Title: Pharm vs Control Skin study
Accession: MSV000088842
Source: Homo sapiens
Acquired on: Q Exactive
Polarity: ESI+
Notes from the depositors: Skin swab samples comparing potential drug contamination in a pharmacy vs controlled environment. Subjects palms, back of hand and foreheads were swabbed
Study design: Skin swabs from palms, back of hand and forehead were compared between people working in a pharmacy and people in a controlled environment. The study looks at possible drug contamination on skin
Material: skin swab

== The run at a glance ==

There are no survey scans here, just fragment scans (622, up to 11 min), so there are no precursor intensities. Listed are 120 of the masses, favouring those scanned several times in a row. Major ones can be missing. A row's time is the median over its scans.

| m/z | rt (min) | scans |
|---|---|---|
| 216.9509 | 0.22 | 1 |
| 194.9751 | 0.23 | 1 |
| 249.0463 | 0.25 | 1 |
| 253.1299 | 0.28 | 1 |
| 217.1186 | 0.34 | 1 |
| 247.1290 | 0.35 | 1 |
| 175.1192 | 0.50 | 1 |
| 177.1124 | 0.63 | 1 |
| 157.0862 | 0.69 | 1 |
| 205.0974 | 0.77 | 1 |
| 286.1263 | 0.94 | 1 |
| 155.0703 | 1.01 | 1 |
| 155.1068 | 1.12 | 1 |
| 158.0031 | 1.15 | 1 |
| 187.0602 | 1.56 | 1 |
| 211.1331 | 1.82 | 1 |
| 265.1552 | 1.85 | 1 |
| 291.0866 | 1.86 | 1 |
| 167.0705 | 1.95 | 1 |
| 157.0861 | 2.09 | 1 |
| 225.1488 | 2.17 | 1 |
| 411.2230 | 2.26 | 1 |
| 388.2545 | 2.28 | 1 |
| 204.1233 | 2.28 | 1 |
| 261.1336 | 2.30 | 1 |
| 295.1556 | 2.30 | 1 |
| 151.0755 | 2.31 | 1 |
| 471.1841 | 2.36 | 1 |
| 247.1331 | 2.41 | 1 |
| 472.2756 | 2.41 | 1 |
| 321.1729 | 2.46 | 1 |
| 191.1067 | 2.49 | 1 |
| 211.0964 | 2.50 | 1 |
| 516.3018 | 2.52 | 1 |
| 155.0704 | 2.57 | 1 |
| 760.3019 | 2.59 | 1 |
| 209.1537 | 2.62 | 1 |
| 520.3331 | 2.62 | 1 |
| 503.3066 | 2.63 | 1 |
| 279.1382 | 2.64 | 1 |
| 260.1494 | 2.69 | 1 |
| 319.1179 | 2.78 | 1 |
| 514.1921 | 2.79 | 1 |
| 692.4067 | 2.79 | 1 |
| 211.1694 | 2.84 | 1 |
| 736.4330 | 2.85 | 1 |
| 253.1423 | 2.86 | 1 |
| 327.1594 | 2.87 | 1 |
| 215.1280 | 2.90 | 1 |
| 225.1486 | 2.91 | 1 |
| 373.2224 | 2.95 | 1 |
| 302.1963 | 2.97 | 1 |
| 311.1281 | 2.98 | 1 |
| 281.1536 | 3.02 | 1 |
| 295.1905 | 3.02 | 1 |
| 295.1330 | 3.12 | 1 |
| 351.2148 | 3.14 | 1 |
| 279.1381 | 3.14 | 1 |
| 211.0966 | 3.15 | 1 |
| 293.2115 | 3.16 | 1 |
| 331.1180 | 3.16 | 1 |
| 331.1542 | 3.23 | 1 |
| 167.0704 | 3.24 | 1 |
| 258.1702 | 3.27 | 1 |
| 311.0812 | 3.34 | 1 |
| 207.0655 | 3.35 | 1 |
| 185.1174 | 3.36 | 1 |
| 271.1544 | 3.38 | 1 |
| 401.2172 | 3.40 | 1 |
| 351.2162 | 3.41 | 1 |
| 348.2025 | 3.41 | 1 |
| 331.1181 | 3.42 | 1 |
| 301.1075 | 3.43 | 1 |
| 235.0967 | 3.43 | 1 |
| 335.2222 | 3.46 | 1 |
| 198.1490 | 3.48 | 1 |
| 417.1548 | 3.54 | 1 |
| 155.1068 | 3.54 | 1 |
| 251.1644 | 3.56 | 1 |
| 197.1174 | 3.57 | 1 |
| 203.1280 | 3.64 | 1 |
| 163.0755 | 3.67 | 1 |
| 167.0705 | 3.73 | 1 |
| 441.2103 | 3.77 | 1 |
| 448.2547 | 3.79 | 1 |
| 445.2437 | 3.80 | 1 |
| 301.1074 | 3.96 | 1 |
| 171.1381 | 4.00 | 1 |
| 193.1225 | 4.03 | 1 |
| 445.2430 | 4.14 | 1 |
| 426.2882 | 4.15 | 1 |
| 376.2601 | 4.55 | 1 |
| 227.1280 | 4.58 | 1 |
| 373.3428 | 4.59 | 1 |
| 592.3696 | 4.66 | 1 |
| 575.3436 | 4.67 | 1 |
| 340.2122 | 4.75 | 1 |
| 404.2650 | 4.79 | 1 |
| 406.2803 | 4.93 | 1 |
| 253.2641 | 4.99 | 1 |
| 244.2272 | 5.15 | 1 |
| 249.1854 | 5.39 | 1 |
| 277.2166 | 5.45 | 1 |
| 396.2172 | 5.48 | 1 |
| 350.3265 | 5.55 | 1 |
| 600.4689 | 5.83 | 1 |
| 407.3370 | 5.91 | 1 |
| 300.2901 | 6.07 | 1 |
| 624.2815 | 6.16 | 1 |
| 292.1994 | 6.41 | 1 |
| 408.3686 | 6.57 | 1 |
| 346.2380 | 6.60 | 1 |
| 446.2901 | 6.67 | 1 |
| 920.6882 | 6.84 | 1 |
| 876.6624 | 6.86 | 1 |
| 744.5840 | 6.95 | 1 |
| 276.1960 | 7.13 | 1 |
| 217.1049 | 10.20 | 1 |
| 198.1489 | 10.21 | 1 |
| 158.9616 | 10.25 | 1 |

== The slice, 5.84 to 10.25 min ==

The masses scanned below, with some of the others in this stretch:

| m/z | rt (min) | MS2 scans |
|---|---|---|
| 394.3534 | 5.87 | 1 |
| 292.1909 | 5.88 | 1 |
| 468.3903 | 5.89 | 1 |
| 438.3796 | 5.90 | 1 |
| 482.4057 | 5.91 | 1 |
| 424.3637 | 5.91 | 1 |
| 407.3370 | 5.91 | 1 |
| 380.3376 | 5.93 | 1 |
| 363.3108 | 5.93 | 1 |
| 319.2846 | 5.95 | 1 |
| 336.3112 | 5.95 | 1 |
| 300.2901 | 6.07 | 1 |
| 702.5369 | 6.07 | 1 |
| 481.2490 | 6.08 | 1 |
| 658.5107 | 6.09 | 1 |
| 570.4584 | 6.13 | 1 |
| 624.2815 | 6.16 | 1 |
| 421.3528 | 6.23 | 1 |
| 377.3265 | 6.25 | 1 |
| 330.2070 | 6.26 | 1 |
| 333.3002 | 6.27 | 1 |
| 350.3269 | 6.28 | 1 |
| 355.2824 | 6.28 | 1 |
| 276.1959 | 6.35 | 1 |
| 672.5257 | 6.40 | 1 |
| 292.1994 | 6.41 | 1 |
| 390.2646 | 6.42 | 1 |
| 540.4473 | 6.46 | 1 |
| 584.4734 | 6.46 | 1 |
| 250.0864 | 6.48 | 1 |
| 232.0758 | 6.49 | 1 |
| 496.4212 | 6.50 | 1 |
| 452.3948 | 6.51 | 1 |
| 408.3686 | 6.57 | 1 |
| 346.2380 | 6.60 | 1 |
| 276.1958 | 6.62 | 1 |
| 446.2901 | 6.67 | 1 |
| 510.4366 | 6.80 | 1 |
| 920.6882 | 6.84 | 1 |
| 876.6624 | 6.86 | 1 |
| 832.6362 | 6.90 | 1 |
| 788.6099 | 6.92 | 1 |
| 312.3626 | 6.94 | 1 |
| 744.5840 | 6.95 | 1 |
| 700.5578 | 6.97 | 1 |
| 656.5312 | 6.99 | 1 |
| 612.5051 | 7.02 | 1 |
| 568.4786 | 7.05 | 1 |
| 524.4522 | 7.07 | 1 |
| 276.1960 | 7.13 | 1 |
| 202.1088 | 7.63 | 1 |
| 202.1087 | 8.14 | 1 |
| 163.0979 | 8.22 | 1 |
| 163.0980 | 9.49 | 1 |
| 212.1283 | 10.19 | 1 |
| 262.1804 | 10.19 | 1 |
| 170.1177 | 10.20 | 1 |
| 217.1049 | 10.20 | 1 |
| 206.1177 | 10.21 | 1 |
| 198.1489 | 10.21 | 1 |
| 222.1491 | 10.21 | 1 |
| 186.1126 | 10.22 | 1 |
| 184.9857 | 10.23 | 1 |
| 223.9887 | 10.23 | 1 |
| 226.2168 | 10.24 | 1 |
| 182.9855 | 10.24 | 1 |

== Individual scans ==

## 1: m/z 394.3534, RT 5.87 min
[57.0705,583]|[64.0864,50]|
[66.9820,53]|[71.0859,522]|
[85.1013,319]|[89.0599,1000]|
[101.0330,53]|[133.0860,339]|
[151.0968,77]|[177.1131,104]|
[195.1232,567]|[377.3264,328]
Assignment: Ion C21H48NO5+, likely [M+NH4]+ of C21H44O5; structure open. Class: Organooxygen compounds.
Peak assignments: m/z 57.0705 C4H9+; m/z 71.0859 C5H11+; m/z 85.1013 C6H13+; m/z 151.0968 C6H15O4+; m/z 195.1232 C8H19O5+; m/z 377.3264 C21H45O5+ loss of NH3

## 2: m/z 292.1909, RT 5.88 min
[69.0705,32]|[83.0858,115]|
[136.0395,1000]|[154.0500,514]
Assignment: Composition C17H26NO3+; not identified further. Possibly formed in the source.
Peak assignments: m/z 83.0858 C6H11+; m/z 136.0395 C7H6NO2+; m/z 154.0500 C7H8NO3+

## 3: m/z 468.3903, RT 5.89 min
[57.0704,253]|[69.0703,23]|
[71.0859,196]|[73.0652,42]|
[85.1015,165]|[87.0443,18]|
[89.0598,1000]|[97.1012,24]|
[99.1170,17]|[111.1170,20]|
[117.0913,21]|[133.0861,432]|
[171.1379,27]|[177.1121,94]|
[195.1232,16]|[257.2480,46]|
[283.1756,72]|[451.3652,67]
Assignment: [M+NH4]+ of C24H50O7; a weak lead is Hexaethylene glycol monododecyl ether, CCCCCCCCCCCCOCCOCCOCCOCCOCCOCCO or something close to it.
Peak assignments: m/z 57.0704 C4H9+; m/z 71.0859 C5H11+; m/z 73.0652 C4H9O+; m/z 85.1015 C6H13+; m/z 257.2480 C16H33O2+; m/z 283.1756 C12H27O7+

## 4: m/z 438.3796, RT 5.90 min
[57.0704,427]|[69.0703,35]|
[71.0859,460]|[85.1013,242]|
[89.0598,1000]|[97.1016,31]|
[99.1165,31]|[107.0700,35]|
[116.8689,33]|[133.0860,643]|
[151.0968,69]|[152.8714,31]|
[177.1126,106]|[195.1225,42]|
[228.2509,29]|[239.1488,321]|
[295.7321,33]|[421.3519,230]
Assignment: Ion C23H52NO6+, likely [M+NH4]+ of C23H48O6; structure open. Class: Organooxygen compounds.
Peak assignments: m/z 57.0704 C4H9+; m/z 71.0859 C5H11+; m/z 85.1013 C6H13+; m/z 151.0968 C6H15O4+; m/z 195.1225 C8H19O5+; m/z 239.1488 C10H23O6+; m/z 421.3519 C23H49O6+ loss of NH3

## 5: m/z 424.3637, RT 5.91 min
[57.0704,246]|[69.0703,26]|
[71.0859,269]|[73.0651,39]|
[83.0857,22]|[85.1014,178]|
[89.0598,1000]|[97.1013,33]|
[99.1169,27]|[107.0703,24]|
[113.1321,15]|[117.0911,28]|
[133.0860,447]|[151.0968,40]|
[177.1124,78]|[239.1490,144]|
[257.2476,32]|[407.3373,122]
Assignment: [M+NH4]+ of C22H46O6; a weak lead is Laureth-5, CCCCCCCCCCCCOCCOCCOCCOCCOCCO or something close to it. Class: Organooxygen compounds.
Peak assignments: m/z 57.0704 C4H9+; m/z 71.0859 C5H11+; m/z 85.1014 C6H13+; m/z 239.1490 C10H23O6+; m/z 407.3373 C22H47O6+ loss of NH3

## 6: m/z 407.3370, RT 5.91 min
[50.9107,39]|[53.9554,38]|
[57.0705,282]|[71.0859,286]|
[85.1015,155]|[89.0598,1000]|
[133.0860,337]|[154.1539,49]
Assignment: Elutes with scan 5, and the two masses fit one molecule, C22H46O6, as [M+NH4]+ there and [M+H]+ here. C22H46O6, [M+H]+: Laureth-5 or an isomer (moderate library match). CCCCCCCCCCCCOCCOCCOCCOCCOCCO Branching and double-bond position are not determined by this spectrum.
Peak assignments: m/z 57.0705 C4H9+; m/z 71.0859 C5H11+; m/z 85.1015 C6H13+

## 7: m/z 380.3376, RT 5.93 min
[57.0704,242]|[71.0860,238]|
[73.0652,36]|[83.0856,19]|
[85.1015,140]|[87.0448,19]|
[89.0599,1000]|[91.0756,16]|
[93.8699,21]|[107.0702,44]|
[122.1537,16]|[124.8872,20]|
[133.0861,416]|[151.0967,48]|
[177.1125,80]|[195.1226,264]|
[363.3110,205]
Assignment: [M+NH4]+ of C20H42O5; probably 3,6,9,12-Tetraoxatetracosan-1-ol, CCCCCCCCCCCCOCCOCCOCCOCCO or a near isomer.
Peak assignments: m/z 57.0704 C4H9+; m/z 71.0860 C5H11+; m/z 85.1015 C6H13+; m/z 107.0702 C4H11O3+; m/z 151.0967 C6H15O4+; m/z 195.1226 C8H19O5+; m/z 363.3110 C20H43O5+ loss of NH3

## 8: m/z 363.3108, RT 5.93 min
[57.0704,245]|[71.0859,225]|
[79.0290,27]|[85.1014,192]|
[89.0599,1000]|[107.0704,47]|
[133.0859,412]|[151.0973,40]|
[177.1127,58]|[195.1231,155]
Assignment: Elutes with scan 7, and together they fit one molecule, C20H42O5, as [M+NH4]+ there and [M+H]+ here. Putatively 3,6,9,12-Tetraoxatetracosan-1-ol (C20H42O5, [M+H]+): CCCCCCCCCCCCOCCOCCOCCOCCO Chain, branch and double-bond positions are not determined.
Peak assignments: m/z 57.0704 C4H9+; m/z 71.0859 C5H11+; m/z 85.1014 C6H13+; m/z 107.0704 C4H11O3+; m/z 151.0973 C6H15O4+; m/z 195.1231 C8H19O5+

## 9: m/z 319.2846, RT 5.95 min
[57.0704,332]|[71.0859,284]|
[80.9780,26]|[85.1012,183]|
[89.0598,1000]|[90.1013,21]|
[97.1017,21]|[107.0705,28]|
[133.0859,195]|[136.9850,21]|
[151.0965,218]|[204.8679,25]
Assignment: Level 2: Triethylene Glycol Monododecyl Ether | C18H38O4 | [M+H]+ | CCCCCCCCCCCCOCCOCCOCCO Chain isomers are possible.
Peak assignments: m/z 57.0704 C4H9+; m/z 71.0859 C5H11+; m/z 85.1012 C6H13+; m/z 97.1017 C7H13+; m/z 107.0705 C4H11O3+; m/z 151.0965 C6H15O4+

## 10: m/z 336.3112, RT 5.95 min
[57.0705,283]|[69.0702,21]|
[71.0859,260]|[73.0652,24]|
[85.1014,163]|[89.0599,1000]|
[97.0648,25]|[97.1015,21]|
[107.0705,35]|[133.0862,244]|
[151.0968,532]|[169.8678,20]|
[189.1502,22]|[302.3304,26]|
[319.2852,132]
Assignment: Comes out with scan 9, and together they fit one molecule, C18H38O4, as [M+H]+ there and [M+NH4]+ here. [M+NH4]+ of C18H38O4; probably Triethylene Glycol Monododecyl Ether, CCCCCCCCCCCCOCCOCCOCCO or a near isomer. Class: Organooxygen compounds.
Peak assignments: m/z 57.0705 C4H9+; m/z 71.0859 C5H11+; m/z 85.1014 C6H13+; m/z 151.0968 C6H15O4+; m/z 319.2852 C18H39O4+ loss of NH3

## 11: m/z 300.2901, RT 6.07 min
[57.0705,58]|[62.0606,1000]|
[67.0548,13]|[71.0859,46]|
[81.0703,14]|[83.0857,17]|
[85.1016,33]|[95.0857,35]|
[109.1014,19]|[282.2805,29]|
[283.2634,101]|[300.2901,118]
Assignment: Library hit: Palmitoylethanolamide; C18H37NO2; [M+H]+; CCCCCCCCCCCCCCCC(=O)NCCO. The spectrum does not place double bonds or branches. Compound class: Organic acids and derivatives > Carboximidic acids and derivatives.
Peak assignments: m/z 57.0705 C4H9+; m/z 62.0606 C2H8NO+; m/z 67.0548 C5H7+; m/z 71.0859 C5H11+; m/z 81.0703 C6H9+; m/z 83.0857 C6H11+; m/z 85.1016 C6H13+; m/z 95.0857 C7H11+; m/z 109.1014 C8H13+; m/z 283.2634 C18H35O2+ loss of NH3; m/z 300.2901 C18H38NO2+ (precursor)

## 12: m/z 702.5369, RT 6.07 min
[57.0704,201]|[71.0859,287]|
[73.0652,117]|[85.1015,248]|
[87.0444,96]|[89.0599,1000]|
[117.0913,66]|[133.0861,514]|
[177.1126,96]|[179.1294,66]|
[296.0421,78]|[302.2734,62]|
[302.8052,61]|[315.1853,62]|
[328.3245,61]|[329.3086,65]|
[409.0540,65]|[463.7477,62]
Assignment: Ion C35H76NO12+, likely [M+NH4]+ of C35H72O12; structure open. Class: Organooxygen compounds.
Peak assignments: m/z 57.0704 C4H9+; m/z 71.0859 C5H11+; m/z 73.0652 C4H9O+; m/z 85.1015 C6H13+; m/z 87.0444 C4H7O2+; m/z 89.0599 C4H9O2+; m/z 117.0913 C6H13O2+; m/z 133.0861 C6H13O3+; m/z 177.1126 C8H17O4+

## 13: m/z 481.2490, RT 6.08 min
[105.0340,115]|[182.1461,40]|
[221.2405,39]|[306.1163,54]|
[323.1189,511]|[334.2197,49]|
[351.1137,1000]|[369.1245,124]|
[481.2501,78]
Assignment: Candidate ion formulas, none certain: C31H33N2O3+ 0.81. If right, neutral C31H32N2O3, [M+H]+. Assuming C31H33N2O3+: assigned ions: 369.1245 C23H17N2O3+, 351.1137 C23H15N2O2+, 323.1189 C22H15N2O+, 105.0340 C7H5O+.

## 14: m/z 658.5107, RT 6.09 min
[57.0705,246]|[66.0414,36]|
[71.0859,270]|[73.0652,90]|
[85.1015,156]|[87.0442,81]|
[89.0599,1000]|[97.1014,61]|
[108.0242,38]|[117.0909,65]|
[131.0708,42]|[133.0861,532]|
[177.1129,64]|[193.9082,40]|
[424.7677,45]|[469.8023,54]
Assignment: [M+NH4]+ of C33H68O11; a weak lead is C13-Alcohol-10-ethoxylate, CCCCCCCCCCCCCOCCOCCOCCOCCOCCOCCOCCOCCOCCOCCO or something close to it. Class: Organooxygen compounds.
Peak assignments: m/z 57.0705 C4H9+; m/z 71.0859 C5H11+; m/z 73.0652 C4H9O+; m/z 85.1015 C6H13+; m/z 87.0442 C4H7O2+; m/z 89.0599 C4H9O2+; m/z 97.1014 C7H13+; m/z 117.0909 C6H13O2+; m/z 131.0708 C6H11O3+; m/z 133.0861 C6H13O3+; m/z 177.1129 C8H17O4+
Ranked candidates for C33H68O11 [M+NH4]+: C13-Alcohol-10-ethoxylate, CCCCCCCCCCCCCOCCOCCOCCOCCOCCOCCOCCOCCOCCOCCO: 0.38; CC(C)CCCCCCCCCCOCCOCCOCCOCCOCCOCCOCCOCCOCCOCCO: 0.04; other: 0.58

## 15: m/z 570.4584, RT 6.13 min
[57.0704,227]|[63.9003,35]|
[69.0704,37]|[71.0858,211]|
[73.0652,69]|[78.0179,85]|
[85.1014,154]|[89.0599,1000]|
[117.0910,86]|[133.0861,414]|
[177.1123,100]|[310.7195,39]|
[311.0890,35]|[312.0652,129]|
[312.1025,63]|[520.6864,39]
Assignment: [M+NH4]+ of C29H60O9; a weak lead is CCCCCCCCCCCCCOCCOCCOCCOCCOCCOCCOCCOCCO or something close to it. Class: Organooxygen compounds.
Peak assignments: m/z 57.0704 C4H9+; m/z 71.0858 C5H11+; m/z 73.0652 C4H9O+; m/z 85.1014 C6H13+; m/z 89.0599 C4H9O2+; m/z 117.0910 C6H13O2+; m/z 133.0861 C6H13O3+; m/z 177.1123 C8H17O4+

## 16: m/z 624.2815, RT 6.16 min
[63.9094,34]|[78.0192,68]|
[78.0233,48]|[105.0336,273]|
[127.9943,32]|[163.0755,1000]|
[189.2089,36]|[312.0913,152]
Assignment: Ion C34H42NO10+, likely [M+NH4]+ of C34H38O10; structure open. This scan alone may not settle the call.
Peak assignments: m/z 105.0336 C7H5O+; m/z 163.0755 C10H11O2+

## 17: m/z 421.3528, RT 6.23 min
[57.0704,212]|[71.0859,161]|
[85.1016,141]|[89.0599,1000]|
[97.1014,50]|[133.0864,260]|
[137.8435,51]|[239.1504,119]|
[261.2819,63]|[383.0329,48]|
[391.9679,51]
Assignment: Ion C23H49O6+, likely [M+H]+ of C23H48O6; structure open. Class: Organooxygen compounds.
Peak assignments: m/z 57.0704 C4H9+; m/z 71.0859 C5H11+; m/z 85.1016 C6H13+; m/z 97.1014 C7H13+
Ranked candidates for C23H48O6 [M+H]+: 2-[2-[2-[2-(2-tridecoxyethoxy)ethoxy]ethoxy]ethoxy]ethanol, CCCCCCCCCCCCCOCCOCCOCCOCCOCCO: 0.48; other: 0.52

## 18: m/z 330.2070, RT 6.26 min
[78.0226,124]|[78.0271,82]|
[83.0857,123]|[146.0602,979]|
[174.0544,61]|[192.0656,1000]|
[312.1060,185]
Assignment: Low-mass fragments fit 83.0857 C6H11+. Candidate ion formulas, none certain: C20H28NO3+ 0.50.

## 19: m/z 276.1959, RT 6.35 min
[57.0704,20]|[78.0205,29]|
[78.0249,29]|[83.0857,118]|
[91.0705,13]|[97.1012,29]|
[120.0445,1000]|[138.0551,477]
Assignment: Tentatively Menthyl anthranilate, CC1CCC(C(C)C)C(OC(=O)c2ccccc2N)C1 (C17H25NO2, [M+H]+).
Peak assignments: m/z 83.0857 C6H11+; m/z 120.0445 C7H6NO+; m/z 138.0551 C7H8NO2+
Ranked candidates for C17H25NO2 [M+H]+: Menthyl anthranilate, CC1CCC(C(C)C)C(OC(=O)c2ccccc2N)C1: 0.69; Citronellyl anthranilate, CC(C)=CCCC(C)CCOC(=O)c1ccccc1N: 0.15; other: 0.16

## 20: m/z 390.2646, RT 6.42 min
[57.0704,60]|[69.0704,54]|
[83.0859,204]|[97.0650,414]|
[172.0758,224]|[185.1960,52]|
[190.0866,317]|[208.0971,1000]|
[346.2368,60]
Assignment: Tentative composition C23H36NO4+.
Peak assignments: m/z 57.0704 C4H9+; m/z 69.0704 C5H9+; m/z 83.0859 C6H11+; m/z 97.0650 C6H9O+; m/z 172.0758 C11H10NO+; m/z 190.0866 C11H12NO2+; m/z 208.0971 C11H14NO3+

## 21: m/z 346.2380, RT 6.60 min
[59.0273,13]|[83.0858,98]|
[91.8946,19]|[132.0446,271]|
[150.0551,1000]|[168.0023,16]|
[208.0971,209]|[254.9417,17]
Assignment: Formula C21H31NO3 ([M+H]+), rings plus double bonds: 7. No structure assigned.
Peak assignments: m/z 83.0858 C6H11+; m/z 132.0446 C8H6NO+; m/z 150.0551 C8H8NO2+; m/z 208.0971 C11H14NO3+

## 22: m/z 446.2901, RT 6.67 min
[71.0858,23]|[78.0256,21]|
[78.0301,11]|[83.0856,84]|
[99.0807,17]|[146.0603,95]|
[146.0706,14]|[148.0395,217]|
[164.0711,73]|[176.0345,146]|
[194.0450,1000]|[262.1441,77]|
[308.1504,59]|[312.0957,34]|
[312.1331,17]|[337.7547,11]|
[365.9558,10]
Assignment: Candidate ion formulas, none certain: C26H40NO5+ 0.87. Assuming C26H40NO5+: assigned product ions: 308.1504 C16H22NO5+, 262.1441 C15H20NO3+, 194.0450 C9H8NO4+, 176.0345 C9H6NO3+, 164.0711 C9H10NO2+, 148.0395 C8H6NO2+, 146.0603 C9H8NO+, 83.0856 C6H11+.

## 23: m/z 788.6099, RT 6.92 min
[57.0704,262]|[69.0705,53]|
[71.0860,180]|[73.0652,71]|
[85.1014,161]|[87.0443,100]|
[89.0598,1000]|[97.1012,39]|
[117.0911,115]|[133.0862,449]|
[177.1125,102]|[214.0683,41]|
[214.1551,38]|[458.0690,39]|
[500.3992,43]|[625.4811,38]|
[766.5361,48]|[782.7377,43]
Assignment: Ion C40H86NO13+, likely [M+NH4]+ of C40H82O13; structure open. Class: Organooxygen compounds.
Peak assignments: m/z 57.0704 C4H9+; m/z 69.0705 C5H9+; m/z 71.0860 C5H11+; m/z 73.0652 C4H9O+; m/z 85.1014 C6H13+; m/z 87.0443 C4H7O2+; m/z 89.0598 C4H9O2+; m/z 117.0911 C6H13O2+; m/z 133.0862 C6H13O3+; m/z 177.1125 C8H17O4+

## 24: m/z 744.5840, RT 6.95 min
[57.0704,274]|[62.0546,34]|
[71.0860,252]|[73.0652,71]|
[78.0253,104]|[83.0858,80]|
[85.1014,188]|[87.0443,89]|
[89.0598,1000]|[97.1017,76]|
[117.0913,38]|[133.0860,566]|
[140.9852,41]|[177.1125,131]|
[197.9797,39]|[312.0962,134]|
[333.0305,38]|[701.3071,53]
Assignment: Ion C38H82NO12+, likely [M+NH4]+ of C38H78O12; structure open.
Peak assignments: m/z 57.0704 C4H9+; m/z 71.0860 C5H11+; m/z 73.0652 C4H9O+; m/z 83.0858 C6H11+; m/z 85.1014 C6H13+; m/z 87.0443 C4H7O2+; m/z 89.0598 C4H9O2+; m/z 97.1017 C7H13+; m/z 133.0860 C6H13O3+; m/z 177.1125 C8H17O4+
Ranked candidates for C38H78O12 [M+NH4]+: CCCCCCCCCCCCCCCCOCCOCCOCCOCCOCCOCCOCCOCCOCCOCCOCCO: 0.44; other: 0.56

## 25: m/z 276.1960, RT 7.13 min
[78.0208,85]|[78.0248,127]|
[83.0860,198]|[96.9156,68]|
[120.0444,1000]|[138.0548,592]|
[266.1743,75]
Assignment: Tentatively Menthyl anthranilate, CC1CCC(C(C)C)C(OC(=O)c2ccccc2N)C1 (C17H25NO2, [M+H]+).
Peak assignments: m/z 83.0860 C6H11+; m/z 120.0444 C7H6NO+; m/z 138.0548 C7H8NO2+
Ranked candidates for C17H25NO2 [M+H]+: Menthyl anthranilate, CC1CCC(C(C)C)C(OC(=O)c2ccccc2N)C1: 0.68; Citronellyl anthranilate, CC(C)=CCCC(C)CCOC(=O)c1ccccc1N: 0.15; other: 0.17

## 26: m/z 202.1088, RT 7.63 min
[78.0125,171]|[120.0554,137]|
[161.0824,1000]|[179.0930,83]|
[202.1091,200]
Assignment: Composition C10H12N5+; not identified further.
Peak assignments: m/z 120.0554 C6H6N3+ loss of C4H6N2; m/z 161.0824 C8H9N4+ loss of C2H3N; m/z 202.1091 C10H12N5+ (precursor)

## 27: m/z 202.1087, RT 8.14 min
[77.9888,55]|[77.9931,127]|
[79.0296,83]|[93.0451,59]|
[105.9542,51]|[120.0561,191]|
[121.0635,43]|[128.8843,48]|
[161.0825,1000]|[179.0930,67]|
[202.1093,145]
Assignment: Composition C10H12N5+; not identified further.
Peak assignments: m/z 79.0296 C4H3N2+; m/z 93.0451 C5H5N2+; m/z 120.0561 C6H6N3+ loss of C4H6N2; m/z 161.0825 C8H9N4+ loss of C2H3N; m/z 202.1093 C10H12N5+ (precursor)

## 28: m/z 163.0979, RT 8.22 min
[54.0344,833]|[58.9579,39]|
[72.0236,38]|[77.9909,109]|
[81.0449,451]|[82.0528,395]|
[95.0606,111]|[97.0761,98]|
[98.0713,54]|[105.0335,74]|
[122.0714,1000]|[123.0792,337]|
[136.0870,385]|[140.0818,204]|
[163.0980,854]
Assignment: Composition C8H11N4+; not identified further.
Peak assignments: m/z 54.0344 C3H4N+; m/z 81.0449 C4H5N2+ loss of C4H6N2; m/z 95.0606 C5H7N2+ loss of C3H4N2; m/z 97.0761 C5H9N2+ loss of C3H2N2; m/z 98.0713 C4H8N3+ loss of C4H3N; m/z 122.0714 C6H8N3+ loss of C2H3N; m/z 123.0792 C6H9N3+•; m/z 136.0870 C7H10N3+ loss of HCN; m/z 163.0980 C8H11N4+ (precursor)

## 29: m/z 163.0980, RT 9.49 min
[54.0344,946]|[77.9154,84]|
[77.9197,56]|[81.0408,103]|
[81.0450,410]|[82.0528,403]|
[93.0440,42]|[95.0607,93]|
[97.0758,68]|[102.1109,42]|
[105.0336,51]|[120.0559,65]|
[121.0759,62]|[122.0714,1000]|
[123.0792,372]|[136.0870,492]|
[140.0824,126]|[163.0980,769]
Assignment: Composition C8H11N4+; not identified further.
Peak assignments: m/z 54.0344 C3H4N+; m/z 81.0450 C4H5N2+ loss of C4H6N2; m/z 93.0440 C5H5N2+ loss of C3H6N2; m/z 95.0607 C5H7N2+ loss of C3H4N2; m/z 97.0758 C5H9N2+ loss of C3H2N2; m/z 120.0559 C6H6N3+ loss of C2H5N; m/z 121.0759 C7H9N2+ loss of CH2N2; m/z 122.0714 C6H8N3+ loss of C2H3N; m/z 123.0792 C6H9N3+•; m/z 136.0870 C7H10N3+ loss of HCN; m/z 163.0980 C8H11N4+ (precursor)

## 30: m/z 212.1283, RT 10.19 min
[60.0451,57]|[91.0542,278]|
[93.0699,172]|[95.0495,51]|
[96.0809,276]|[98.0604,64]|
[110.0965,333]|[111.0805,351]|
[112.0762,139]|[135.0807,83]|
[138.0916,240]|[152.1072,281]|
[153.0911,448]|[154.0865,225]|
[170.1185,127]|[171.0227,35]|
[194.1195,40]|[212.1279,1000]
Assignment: Composition C11H18NO3+; not identified further.
Peak assignments: m/z 60.0451 C2H6NO+; m/z 91.0542 C7H7+; m/z 93.0699 C7H9+; m/z 95.0495 C6H7O+; m/z 96.0809 C6H10N+; m/z 98.0604 C5H8NO+; m/z 110.0965 C7H12N+; m/z 111.0805 C7H11O+; m/z 112.0762 C6H10NO+; m/z 135.0807 C9H11O+ loss of C2H7NO2; m/z 138.0916 C8H12NO+ loss of C3H6O2; m/z 152.1072 C9H14NO+ loss of C2H4O2; m/z 153.0911 C9H13O2+ loss of C2H5NO; m/z 154.0865 C8H12NO2+ loss of C3H6O; m/z 170.1185 C9H16NO2+ loss of C2H2O; m/z 212.1279 C11H18NO3+ (precursor)

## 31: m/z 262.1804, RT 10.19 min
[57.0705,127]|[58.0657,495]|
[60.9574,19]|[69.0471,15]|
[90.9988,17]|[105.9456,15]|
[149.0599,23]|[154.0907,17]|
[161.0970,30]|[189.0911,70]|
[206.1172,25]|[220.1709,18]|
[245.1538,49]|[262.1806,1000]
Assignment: Composition C16H24NO2+; not identified further.
Peak assignments: m/z 57.0705 C4H9+; m/z 58.0657 C3H8N+; m/z 149.0599 C9H9O2+; m/z 161.0970 C11H13O+; m/z 189.0911 C12H13O2+ loss of C4H11N; m/z 206.1172 C12H16NO2+ loss of C4H8; m/z 245.1538 C16H21O2+ loss of NH3; m/z 262.1806 C16H24NO2+ (precursor)

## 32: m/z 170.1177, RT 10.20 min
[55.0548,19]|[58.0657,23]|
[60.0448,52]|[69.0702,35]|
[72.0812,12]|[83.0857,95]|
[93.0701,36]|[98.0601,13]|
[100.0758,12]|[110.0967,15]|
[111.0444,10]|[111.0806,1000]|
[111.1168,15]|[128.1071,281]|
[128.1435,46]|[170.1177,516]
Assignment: Composition C9H16NO2+; not identified further.
Peak assignments: m/z 60.0448 C2H6NO+; m/z 83.0857 C6H11+ loss of C3H5NO2; m/z 111.0806 C7H11O+ loss of C2H5NO; m/z 128.1071 C7H14NO+ loss of C2H2O; m/z 170.1177 C9H16NO2+ (precursor)

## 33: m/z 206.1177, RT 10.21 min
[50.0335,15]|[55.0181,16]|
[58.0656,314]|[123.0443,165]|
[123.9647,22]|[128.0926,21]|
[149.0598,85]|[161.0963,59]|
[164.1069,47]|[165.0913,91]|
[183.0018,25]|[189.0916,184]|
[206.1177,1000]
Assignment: Composition C12H16NO2+; not identified further.
Peak assignments: m/z 55.0181 C3H3O+; m/z 58.0656 C3H8N+; m/z 123.0443 C7H7O2+ loss of C5H9N; m/z 149.0598 C9H9O2+ loss of C3H7N; m/z 161.0963 C11H13O+ loss of CH3NO; m/z 164.1069 C10H14NO+ loss of C2H2O; m/z 165.0913 C10H13O2+ loss of C2H3N; m/z 189.0916 C12H13O2+ loss of NH3; m/z 206.1177 C12H16NO2+ (precursor)

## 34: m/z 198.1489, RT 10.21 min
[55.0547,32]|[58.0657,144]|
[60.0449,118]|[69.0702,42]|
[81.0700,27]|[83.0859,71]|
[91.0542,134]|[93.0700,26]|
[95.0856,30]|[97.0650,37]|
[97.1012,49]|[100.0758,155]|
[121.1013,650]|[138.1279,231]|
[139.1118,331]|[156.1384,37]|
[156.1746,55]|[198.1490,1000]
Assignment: Composition C11H20NO2+; not identified further.
Peak assignments: m/z 55.0547 C4H7+; m/z 58.0657 C3H8N+; m/z 60.0449 C2H6NO+; m/z 69.0702 C5H9+; m/z 81.0700 C6H9+; m/z 83.0859 C6H11+; m/z 91.0542 C7H7+; m/z 95.0856 C7H11+; m/z 97.0650 C6H9O+; m/z 97.1012 C7H13+; m/z 100.0758 C5H10NO+ loss of C6H10O; m/z 121.1013 C9H13+ loss of C2H7NO2; m/z 138.1279 C9H16N+ loss of C2H4O2; m/z 139.1118 C9H15O+ loss of C2H5NO; m/z 156.1384 C9H18NO+ loss of C2H2O; m/z 198.1490 C11H20NO2+ (precursor)
Ranked candidates for C11H19NO2 [M+H]+: 1-acetyl-2,2,6,6-tetramethylpiperidin-4-one, CC(=O)N1C(C)(C)CC(=O)CC1(C)C: 0.16; N-[2-(4-oxocyclohexyl)propan-2-yl]acetamide, CC(=O)NC(C)(C)C1CCC(=O)CC1: 0.04; other: 0.80

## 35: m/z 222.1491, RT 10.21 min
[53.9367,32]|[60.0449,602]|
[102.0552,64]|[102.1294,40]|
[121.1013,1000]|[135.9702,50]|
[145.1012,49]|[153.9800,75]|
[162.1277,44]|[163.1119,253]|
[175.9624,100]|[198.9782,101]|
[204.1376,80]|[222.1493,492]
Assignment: Composition C13H20NO2+; not identified further.
Peak assignments: m/z 60.0449 C2H6NO+; m/z 102.0552 C4H8NO2+; m/z 121.1013 C9H13+; m/z 145.1012 C11H13+ loss of C2H7NO2; m/z 162.1277 C11H16N+ loss of C2H4O2; m/z 163.1119 C11H15O+ loss of C2H5NO; m/z 204.1376 C13H18NO+ loss of H2O; m/z 222.1493 C13H20NO2+ (precursor)

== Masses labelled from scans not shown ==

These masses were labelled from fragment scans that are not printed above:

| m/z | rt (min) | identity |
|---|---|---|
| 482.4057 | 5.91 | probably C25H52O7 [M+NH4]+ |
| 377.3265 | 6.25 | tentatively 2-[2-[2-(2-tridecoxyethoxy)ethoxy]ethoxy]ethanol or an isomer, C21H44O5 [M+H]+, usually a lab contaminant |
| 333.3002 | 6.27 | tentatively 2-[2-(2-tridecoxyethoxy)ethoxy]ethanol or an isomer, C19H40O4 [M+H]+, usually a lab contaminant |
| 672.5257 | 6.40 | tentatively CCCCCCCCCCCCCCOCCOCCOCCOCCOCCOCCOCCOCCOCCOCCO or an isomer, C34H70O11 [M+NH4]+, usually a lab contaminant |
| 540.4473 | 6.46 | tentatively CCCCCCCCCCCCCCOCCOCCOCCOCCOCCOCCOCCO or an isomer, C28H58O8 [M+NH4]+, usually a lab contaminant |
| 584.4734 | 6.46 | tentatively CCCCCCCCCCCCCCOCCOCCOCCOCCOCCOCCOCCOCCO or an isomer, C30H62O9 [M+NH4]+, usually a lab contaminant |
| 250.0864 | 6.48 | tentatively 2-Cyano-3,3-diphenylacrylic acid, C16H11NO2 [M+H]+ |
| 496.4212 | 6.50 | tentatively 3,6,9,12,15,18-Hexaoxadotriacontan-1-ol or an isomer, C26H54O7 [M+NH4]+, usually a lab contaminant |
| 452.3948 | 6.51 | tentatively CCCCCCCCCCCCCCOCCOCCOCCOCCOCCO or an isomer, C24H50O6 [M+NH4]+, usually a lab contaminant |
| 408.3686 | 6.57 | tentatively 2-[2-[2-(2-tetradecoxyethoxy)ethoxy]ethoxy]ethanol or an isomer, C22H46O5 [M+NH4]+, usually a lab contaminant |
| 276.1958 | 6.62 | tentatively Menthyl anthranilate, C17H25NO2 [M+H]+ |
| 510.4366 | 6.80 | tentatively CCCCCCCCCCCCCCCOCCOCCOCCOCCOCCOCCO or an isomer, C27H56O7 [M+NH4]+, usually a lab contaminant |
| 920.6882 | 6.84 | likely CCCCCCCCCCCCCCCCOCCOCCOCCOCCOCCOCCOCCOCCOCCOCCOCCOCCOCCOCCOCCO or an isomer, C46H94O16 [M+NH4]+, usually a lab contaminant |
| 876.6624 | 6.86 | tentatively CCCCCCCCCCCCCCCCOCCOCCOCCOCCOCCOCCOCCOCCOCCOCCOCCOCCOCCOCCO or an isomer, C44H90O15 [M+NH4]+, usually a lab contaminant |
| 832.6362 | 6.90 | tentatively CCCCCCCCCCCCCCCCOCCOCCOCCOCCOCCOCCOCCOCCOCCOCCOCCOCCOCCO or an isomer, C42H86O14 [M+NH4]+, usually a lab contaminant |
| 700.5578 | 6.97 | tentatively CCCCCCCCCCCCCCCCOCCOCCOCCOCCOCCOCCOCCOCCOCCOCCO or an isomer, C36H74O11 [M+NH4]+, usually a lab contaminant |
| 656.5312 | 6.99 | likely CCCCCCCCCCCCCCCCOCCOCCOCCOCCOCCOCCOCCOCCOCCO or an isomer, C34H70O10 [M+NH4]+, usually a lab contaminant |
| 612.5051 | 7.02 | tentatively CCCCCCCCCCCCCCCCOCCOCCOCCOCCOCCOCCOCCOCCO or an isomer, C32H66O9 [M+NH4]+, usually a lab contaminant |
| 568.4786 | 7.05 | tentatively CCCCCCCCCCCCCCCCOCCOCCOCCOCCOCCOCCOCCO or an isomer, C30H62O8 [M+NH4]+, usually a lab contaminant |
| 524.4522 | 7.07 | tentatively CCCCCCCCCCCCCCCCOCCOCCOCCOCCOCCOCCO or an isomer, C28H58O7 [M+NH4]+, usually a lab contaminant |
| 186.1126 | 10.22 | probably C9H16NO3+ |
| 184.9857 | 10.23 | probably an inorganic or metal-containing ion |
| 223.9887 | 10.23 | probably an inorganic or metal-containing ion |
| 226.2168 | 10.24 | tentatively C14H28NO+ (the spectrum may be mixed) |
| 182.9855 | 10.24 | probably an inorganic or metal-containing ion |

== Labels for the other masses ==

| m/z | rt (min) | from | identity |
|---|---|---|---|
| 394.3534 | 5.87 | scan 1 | probably C21H44O5 [M+NH4]+ |
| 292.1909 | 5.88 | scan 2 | C17H26NO3+ |
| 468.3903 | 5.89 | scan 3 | tentatively Hexaethylene glycol monododecyl ether or an isomer, C24H50O7 [M+NH4]+, usually a lab contaminant |
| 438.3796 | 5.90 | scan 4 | probably C23H48O6 [M+NH4]+ |
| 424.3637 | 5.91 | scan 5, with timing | probably [M+NH4]+ of the molecule that gives 407.3370 (tentatively Laureth-5 or an isomer), usually a lab contaminant |
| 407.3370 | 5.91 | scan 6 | tentatively Laureth-5 or an isomer, C22H46O6 [M+H]+, usually a lab contaminant |
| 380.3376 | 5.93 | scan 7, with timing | probably [M+NH4]+ of the molecule that gives 363.3108 (putatively 3,6,9,12-Tetraoxatetracosan-1-ol or an isomer), usually a lab contaminant |
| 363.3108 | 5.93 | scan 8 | putatively 3,6,9,12-Tetraoxatetracosan-1-ol or an isomer, C20H42O5 [M+H]+, usually a lab contaminant |
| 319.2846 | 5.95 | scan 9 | putatively Triethylene Glycol Monododecyl Ether or an isomer, C18H38O4 [M+H]+, usually a lab contaminant |
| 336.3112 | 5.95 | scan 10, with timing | probably [M+NH4]+ of the molecule that gives 319.2846 (putatively Triethylene Glycol Monododecyl Ether or an isomer), usually a lab contaminant |
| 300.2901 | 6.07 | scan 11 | putatively Palmitoylethanolamide or an isomer, C18H37NO2 [M+H]+ |
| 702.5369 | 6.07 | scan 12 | probably C35H72O12 [M+NH4]+ |
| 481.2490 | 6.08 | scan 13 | no label |
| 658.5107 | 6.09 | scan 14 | tentatively C13-Alcohol-10-ethoxylate or an isomer, C33H68O11 [M+NH4]+, usually a lab contaminant |
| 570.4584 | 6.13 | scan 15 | tentatively CCCCCCCCCCCCCOCCOCCOCCOCCOCCOCCOCCOCCO or an isomer, C29H60O9 [M+NH4]+, usually a lab contaminant |
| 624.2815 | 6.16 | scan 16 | probably C34H38O10 [M+NH4]+ |
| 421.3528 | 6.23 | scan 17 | probably C23H48O6 [M+H]+ |
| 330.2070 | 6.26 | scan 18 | no label |
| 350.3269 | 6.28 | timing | probably [M+NH4]+ of the molecule that gives 333.3002 (tentatively 2-[2-(2-tridecoxyethoxy)ethoxy]ethanol or an isomer), usually a lab contaminant |
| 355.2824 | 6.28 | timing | probably [M+Na]+ of the molecule that gives 333.3002 (tentatively 2-[2-(2-tridecoxyethoxy)ethoxy]ethanol or an isomer), usually a lab contaminant |
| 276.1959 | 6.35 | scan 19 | tentatively Menthyl anthranilate, C17H25NO2 [M+H]+ |
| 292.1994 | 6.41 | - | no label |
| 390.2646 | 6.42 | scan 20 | tentatively C23H36NO4+ |
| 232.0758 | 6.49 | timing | probably [M+H-H2O]+ of the molecule that gives 250.0864 (tentatively 2-Cyano-3,3-diphenylacrylic acid) |
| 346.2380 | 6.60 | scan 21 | probably C21H31NO3 [M+H]+ |
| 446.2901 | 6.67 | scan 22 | no label |
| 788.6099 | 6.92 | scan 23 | probably C40H82O13 [M+NH4]+, in a PEG-type series, so probably a contaminant |
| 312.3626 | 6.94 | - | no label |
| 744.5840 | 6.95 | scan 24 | probably C38H78O12 [M+NH4]+, in a PEG-type series, so probably a contaminant |
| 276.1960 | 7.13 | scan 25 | tentatively Menthyl anthranilate, C17H25NO2 [M+H]+ |
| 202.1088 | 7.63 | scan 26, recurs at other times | C10H12N5+ (perhaps background, or a peak's tail) |
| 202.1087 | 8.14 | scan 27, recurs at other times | C10H12N5+ (perhaps background, or a peak's tail) |
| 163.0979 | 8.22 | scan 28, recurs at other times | C8H11N4+ (perhaps background, or a peak's tail) |
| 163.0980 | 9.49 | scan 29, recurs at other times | C8H11N4+ (perhaps background, or a peak's tail) |
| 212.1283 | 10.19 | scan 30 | C11H18NO3+ |
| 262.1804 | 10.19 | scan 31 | C16H24NO2+ |
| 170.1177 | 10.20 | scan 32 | C9H16NO2+ |
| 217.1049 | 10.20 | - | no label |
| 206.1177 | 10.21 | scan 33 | C12H16NO2+ |
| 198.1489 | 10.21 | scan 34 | C11H20NO2+ |
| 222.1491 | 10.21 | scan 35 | C13H20NO2+ |

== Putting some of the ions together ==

- At 5.91 min, 2 masses probably come from one molecule, tentatively Laureth-5 or an isomer (C22H46O6), usually a lab contaminant: 407.3370 [M+H]+ and 424.3637 [M+NH4]+.
- At 5.93 min, 2 masses probably come from one molecule, putatively 3,6,9,12-Tetraoxatetracosan-1-ol or an isomer (C20H42O5), usually a lab contaminant: 363.3108 [M+H]+ and 380.3376 [M+NH4]+.
- At 5.95 min, 2 masses probably come from one molecule, putatively Triethylene Glycol Monododecyl Ether or an isomer (C18H38O4), usually a lab contaminant: 319.2846 [M+H]+ and 336.3112 [M+NH4]+.
- At 6.27 min, 3 masses probably come from one molecule, tentatively 2-[2-(2-tridecoxyethoxy)ethoxy]ethanol or an isomer (C19H40O4), usually a lab contaminant: 333.3002 [M+H]+, 355.2824 [M+Na]+ and 350.3269 [M+NH4]+.
- At 6.48 min, 2 masses probably come from one molecule, tentatively 2-Cyano-3,3-diphenylacrylic acid (C16H11NO2): 250.0864 [M+H]+ and 232.0758 [M+H-H2O]+.